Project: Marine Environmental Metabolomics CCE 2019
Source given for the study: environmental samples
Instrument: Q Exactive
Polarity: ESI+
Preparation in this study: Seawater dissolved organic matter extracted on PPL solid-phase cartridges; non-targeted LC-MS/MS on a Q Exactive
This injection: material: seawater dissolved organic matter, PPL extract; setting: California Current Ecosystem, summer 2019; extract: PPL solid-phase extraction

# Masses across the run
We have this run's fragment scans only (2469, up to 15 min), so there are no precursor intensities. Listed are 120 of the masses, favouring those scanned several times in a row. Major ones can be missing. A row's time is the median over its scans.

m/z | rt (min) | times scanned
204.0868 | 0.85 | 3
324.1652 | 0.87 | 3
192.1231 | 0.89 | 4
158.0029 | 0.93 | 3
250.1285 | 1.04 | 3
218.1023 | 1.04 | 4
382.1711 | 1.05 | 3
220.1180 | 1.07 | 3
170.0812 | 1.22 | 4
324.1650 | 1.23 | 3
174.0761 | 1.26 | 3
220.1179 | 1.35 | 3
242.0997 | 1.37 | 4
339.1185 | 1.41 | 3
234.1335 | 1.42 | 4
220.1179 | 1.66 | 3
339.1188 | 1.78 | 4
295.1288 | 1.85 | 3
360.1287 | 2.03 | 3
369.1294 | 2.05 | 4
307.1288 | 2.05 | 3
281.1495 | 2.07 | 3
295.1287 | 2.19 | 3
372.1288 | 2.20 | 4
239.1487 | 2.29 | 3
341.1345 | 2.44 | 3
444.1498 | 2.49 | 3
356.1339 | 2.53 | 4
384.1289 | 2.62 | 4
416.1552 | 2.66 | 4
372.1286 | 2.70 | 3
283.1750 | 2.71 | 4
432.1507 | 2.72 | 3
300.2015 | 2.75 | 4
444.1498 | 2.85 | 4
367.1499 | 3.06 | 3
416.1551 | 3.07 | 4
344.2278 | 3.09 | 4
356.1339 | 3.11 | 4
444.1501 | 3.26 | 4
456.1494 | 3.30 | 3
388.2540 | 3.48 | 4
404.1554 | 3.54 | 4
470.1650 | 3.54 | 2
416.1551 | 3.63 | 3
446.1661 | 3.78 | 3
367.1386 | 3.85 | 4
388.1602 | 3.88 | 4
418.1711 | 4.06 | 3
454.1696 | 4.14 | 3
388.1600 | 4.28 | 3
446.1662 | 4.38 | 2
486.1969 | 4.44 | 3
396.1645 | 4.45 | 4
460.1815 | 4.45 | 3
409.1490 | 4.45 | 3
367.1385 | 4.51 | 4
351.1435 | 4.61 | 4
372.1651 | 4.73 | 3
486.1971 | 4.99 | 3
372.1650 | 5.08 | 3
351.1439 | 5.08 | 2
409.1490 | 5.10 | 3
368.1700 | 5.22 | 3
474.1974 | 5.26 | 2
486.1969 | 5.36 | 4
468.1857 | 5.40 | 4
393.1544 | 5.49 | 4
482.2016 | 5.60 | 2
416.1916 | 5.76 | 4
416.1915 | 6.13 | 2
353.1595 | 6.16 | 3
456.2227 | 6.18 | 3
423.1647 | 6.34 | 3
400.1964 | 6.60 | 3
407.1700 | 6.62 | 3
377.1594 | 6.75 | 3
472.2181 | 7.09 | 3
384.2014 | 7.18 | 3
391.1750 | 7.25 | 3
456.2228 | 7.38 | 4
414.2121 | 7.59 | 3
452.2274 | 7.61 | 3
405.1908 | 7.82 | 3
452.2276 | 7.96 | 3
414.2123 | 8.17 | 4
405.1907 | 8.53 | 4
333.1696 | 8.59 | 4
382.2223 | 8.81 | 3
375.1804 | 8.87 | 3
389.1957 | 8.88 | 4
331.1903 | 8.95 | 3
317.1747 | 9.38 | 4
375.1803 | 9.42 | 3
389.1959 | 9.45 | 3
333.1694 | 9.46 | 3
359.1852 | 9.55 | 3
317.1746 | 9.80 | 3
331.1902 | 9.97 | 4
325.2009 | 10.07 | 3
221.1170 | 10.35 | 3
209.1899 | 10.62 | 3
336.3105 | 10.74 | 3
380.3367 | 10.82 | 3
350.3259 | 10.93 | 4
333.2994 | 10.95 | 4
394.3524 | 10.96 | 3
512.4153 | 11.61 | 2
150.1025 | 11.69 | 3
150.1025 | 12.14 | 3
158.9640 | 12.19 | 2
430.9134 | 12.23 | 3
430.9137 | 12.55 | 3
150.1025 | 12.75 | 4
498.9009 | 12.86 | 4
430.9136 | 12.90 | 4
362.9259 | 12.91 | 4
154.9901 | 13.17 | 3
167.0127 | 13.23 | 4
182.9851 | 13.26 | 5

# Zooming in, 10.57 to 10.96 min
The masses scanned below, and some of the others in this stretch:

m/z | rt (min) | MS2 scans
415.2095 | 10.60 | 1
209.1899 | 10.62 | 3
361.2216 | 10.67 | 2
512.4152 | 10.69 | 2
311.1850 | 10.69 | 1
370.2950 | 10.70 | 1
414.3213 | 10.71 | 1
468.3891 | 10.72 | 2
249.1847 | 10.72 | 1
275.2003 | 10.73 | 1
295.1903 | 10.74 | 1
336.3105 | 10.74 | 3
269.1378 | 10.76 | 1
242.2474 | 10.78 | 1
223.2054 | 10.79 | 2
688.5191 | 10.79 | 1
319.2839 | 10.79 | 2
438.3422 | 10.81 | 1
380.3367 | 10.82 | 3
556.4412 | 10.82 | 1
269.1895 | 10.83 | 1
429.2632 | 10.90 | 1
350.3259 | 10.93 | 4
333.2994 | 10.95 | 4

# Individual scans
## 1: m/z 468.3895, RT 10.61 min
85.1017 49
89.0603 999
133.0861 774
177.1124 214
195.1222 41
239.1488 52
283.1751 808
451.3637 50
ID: Ion C24H54NO7+, likely [M+NH4]+ of C24H50O7; structure open. (p = 0.83).
Structure candidates for C24H50O7 [M+NH4]+, most likely first:
  Hexaethylene glycol monododecyl ether, CCCCCCCCCCCCOCCOCCOCCOCCOCCOCCO (0.38)
  CCCCCCCCCCC(C)OCCOCCOCCOCCOCCOCCO (in silico) (0.05)
  something else (0.57)
Annotated peaks:
  451.3637 = C24H51O7+ (NH3 lost)
  283.1751 = C12H27O7+
  239.1488 = C10H23O6+
  85.1017 = C6H13+

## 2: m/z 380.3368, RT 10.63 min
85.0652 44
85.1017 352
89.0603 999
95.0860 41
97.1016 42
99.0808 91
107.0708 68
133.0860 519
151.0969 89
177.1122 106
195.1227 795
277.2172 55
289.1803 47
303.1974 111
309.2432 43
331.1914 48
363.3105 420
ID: [M+NH4]+ of C20H42O5; probably 3,6,9,12-Tetraoxatetracosan-1-ol, CCCCCCCCCCCCOCCOCCOCCOCCO or a near isomer. (p = 0.81).
Annotated peaks:
  363.3105 = C20H43O5+ (NH3 lost)
  195.1227 = C8H19O5+
  151.0969 = C6H15O4+
  107.0708 = C4H11O3+
  99.0808 = C6H11O+
  97.1016 = C7H13+
  95.0860 = C7H11+
  85.1017 = C6H13+
  85.0652 = C5H9O+

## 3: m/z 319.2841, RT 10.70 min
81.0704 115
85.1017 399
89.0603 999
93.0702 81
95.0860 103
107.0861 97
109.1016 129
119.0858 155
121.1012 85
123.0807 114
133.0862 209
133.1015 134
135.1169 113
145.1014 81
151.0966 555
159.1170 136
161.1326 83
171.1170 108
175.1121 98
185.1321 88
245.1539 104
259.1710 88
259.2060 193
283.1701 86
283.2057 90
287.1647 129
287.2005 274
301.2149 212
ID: [M+H]+ of C18H38O4; a weak lead is Triethylene Glycol Monododecyl Ether, CCCCCCCCCCCCOCCOCCOCCO or something close to it. A better scan would help confirm this. (p = 0.66).
Annotated peaks:
  161.1326 = C12H17+
  151.0966 = C6H15O4+
  135.1169 = C10H15+
  133.1015 = C10H13+
  123.0807 = C8H11O+
  121.1012 = C9H13+
  119.0858 = C9H11+
  109.1016 = C8H13+
  107.0861 = C8H11+
  95.0860 = C7H11+
  93.0702 = C7H9+
  85.1017 = C6H13+
  81.0704 = C6H9+

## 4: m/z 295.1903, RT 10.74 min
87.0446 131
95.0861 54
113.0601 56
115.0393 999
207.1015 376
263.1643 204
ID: Ion C17H27O4+, likely [M+H]+ of C17H26O4; structure open. (p = 0.76).
Annotated peaks:
  263.1643 = C16H23O3+ (CH4O lost)
  207.1015 = C12H15O3+ (C5H12O lost)
  115.0393 = C5H7O3+
  113.0601 = C6H9O2+
  95.0861 = C7H11+
  87.0446 = C4H7O2+

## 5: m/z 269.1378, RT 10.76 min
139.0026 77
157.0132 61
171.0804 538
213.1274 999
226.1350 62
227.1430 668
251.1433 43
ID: Ion formula probably C14H21O5+. Another ion of the same compound would help confirm this. Much of the strong signal is not assigned to this ion.

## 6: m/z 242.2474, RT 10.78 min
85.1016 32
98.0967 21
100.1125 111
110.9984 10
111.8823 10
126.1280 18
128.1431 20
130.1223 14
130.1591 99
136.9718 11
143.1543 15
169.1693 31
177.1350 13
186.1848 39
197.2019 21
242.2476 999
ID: Ion C15H32NO+, likely [M+H]+ of C15H31NO; structure open. (p = 0.86).
Annotated peaks:
  242.2476 = C15H32NO+ (precursor)
  186.1848 = C11H24NO+ (C4H8 lost)
  130.1591 = C8H20N+
  130.1223 = C7H16NO+
  128.1431 = C8H18N+
  126.1280 = C8H16N+
  100.1125 = C6H14N+
  98.0967 = C6H12N+
  85.1016 = C6H13+

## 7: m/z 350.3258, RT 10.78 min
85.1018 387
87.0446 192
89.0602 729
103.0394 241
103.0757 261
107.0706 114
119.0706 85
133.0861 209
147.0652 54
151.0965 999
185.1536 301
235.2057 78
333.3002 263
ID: [M+NH4]+ of C19H40O4; a weak lead is 2-[2-(2-tridecoxyethoxy)ethoxy]ethanol, CCCCCCCCCCCCCOCCOCCOCCO or something close to it. (p = 0.55).
Annotated peaks:
  333.3002 = C19H41O4+ (NH3 lost)
  185.1536 = C11H21O2+
  151.0965 = C6H15O4+
  119.0706 = C5H11O3+
  107.0706 = C4H11O3+
  103.0757 = C5H11O2+
  103.0394 = C4H7O3+
  87.0446 = C4H7O2+
  85.1018 = C6H13+

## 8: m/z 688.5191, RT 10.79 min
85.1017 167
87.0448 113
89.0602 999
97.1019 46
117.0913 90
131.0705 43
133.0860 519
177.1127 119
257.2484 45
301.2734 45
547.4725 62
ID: Ion C34H74NO12+, likely [M+NH4]+ of C34H70O12; structure open. (p = 0.97). Likely class: Organooxygen compounds.
Structure candidates for C34H70O12 [M+NH4]+, most likely first:
  CCCCCCCCCCCCOCCOCCOCCOCCOCCOCCOCCOCCOCCOCCOCCO (0.46)
  CCCCCCCCCCOCC(C)OCC(C)OCCOCCOCCOCCOCCOCCOCCOCCOCCO (in silico) (0.06)
  something else (0.48)
Annotated peaks:
  301.2734 = C18H37O3+
  257.2484 = C16H33O2+
  177.1127 = C8H17O4+
  133.0860 = C6H13O3+
  131.0705 = C6H11O3+
  117.0913 = C6H13O2+
  97.1019 = C7H13+
  89.0602 = C4H9O2+
  87.0448 = C4H7O2+
  85.1017 = C6H13+

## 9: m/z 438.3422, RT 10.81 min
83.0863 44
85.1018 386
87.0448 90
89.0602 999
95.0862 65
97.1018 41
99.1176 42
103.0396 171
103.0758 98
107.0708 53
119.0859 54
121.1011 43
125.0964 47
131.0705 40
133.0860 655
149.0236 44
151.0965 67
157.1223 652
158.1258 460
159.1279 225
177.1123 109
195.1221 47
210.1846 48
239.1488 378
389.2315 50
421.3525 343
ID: Ion C22H48NO7+, likely [M+NH4]+ of C22H44O7; structure open. (p = 0.88).
Annotated peaks:
  239.1488 = C10H23O6+
  177.1123 = C8H17O4+
  157.1223 = C9H17O2+
  151.0965 = C6H15O4+
  133.0860 = C6H13O3+
  131.0705 = C6H11O3+
  125.0964 = C8H13O+
  121.1011 = C9H13+
  119.0859 = C9H11+
  107.0708 = C4H11O3+
  103.0758 = C5H11O2+
  103.0396 = C4H7O3+
  99.1176 = C7H15+
  97.1018 = C7H13+
  95.0862 = C7H11+
  89.0602 = C4H9O2+
  87.0448 = C4H7O2+
  85.1018 = C6H13+
  83.0863 = C6H11+

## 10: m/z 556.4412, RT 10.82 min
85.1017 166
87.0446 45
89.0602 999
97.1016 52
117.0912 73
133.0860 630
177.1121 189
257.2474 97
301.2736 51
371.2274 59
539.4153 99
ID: [M+NH4]+ of C28H58O9; a weak lead is Octaethylene glycol monododecyl ether, CCCCCCCCCCCCOCCOCCOCCOCCOCCOCCOCCOCCO or something close to it. (p = 0.53).
Structure candidates for C28H58O9 [M+NH4]+, most likely first:
  Octaethylene glycol monododecyl ether, CCCCCCCCCCCCOCCOCCOCCOCCOCCOCCOCCOCCO (0.35)
  something else (0.65)
Annotated peaks:
  539.4153 = C28H59O9+ (NH3 lost)
  371.2274 = C16H35O9+
  301.2736 = C18H37O3+
  257.2474 = C16H33O2+
  177.1121 = C8H17O4+
  133.0860 = C6H13O3+
  117.0912 = C6H13O2+
  97.1016 = C7H13+
  89.0602 = C4H9O2+
  87.0446 = C4H7O2+
  85.1017 = C6H13+

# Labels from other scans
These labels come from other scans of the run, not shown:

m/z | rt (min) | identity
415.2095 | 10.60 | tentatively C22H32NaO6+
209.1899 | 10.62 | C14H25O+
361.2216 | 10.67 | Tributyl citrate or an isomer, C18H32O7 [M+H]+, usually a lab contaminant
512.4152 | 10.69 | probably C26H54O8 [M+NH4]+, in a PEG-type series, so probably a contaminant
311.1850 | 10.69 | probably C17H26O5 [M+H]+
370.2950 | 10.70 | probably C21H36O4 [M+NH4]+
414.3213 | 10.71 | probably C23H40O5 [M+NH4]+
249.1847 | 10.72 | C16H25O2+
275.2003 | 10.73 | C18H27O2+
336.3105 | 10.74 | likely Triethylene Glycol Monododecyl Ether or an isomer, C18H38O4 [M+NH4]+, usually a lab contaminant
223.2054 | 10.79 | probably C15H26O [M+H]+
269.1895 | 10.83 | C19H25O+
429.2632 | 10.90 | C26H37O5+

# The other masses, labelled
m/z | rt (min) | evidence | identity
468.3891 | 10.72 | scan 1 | probably C24H50O7 [M+NH4]+, in a PEG-type series, so probably a contaminant
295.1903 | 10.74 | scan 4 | probably C17H26O4 [M+H]+
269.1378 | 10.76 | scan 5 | tentatively C14H21O5+ (the spectrum may be mixed)
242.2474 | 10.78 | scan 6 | probably C15H31NO [M+H]+
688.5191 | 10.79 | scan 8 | probably C34H70O12 [M+NH4]+
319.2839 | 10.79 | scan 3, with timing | probably [M+H]+ of the molecule that gives 336.3105 (likely Triethylene Glycol Monododecyl Ether or an isomer), usually a lab contaminant
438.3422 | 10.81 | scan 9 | probably C22H44O7 [M+NH4]+
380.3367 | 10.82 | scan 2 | likely 3,6,9,12-Tetraoxatetracosan-1-ol or an isomer, C20H42O5 [M+NH4]+, usually a lab contaminant
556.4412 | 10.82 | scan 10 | tentatively Octaethylene glycol monododecyl ether or an isomer, C28H58O9 [M+NH4]+, usually a lab contaminant
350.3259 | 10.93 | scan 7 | tentatively 2-[2-(2-tridecoxyethoxy)ethoxy]ethanol or an isomer, C19H40O4 [M+NH4]+, usually a lab contaminant
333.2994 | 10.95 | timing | probably [M+H]+ of the molecule that gives 350.3259 (tentatively 2-[2-(2-tridecoxyethoxy)ethoxy]ethanol or an isomer), usually a lab contaminant

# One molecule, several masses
- At 10.74 min, 2 masses probably come from one molecule, likely Triethylene Glycol Monododecyl Ether or an isomer (C18H38O4), usually a lab contaminant: 336.3105 [M+NH4]+ and 319.2839 [M+H]+.
- At 10.93 min, 2 masses probably come from one molecule, tentatively 2-[2-(2-tridecoxyethoxy)ethoxy]ethanol or an isomer (C19H40O4), usually a lab contaminant: 350.3259 [M+NH4]+ and 333.2994 [M+H]+.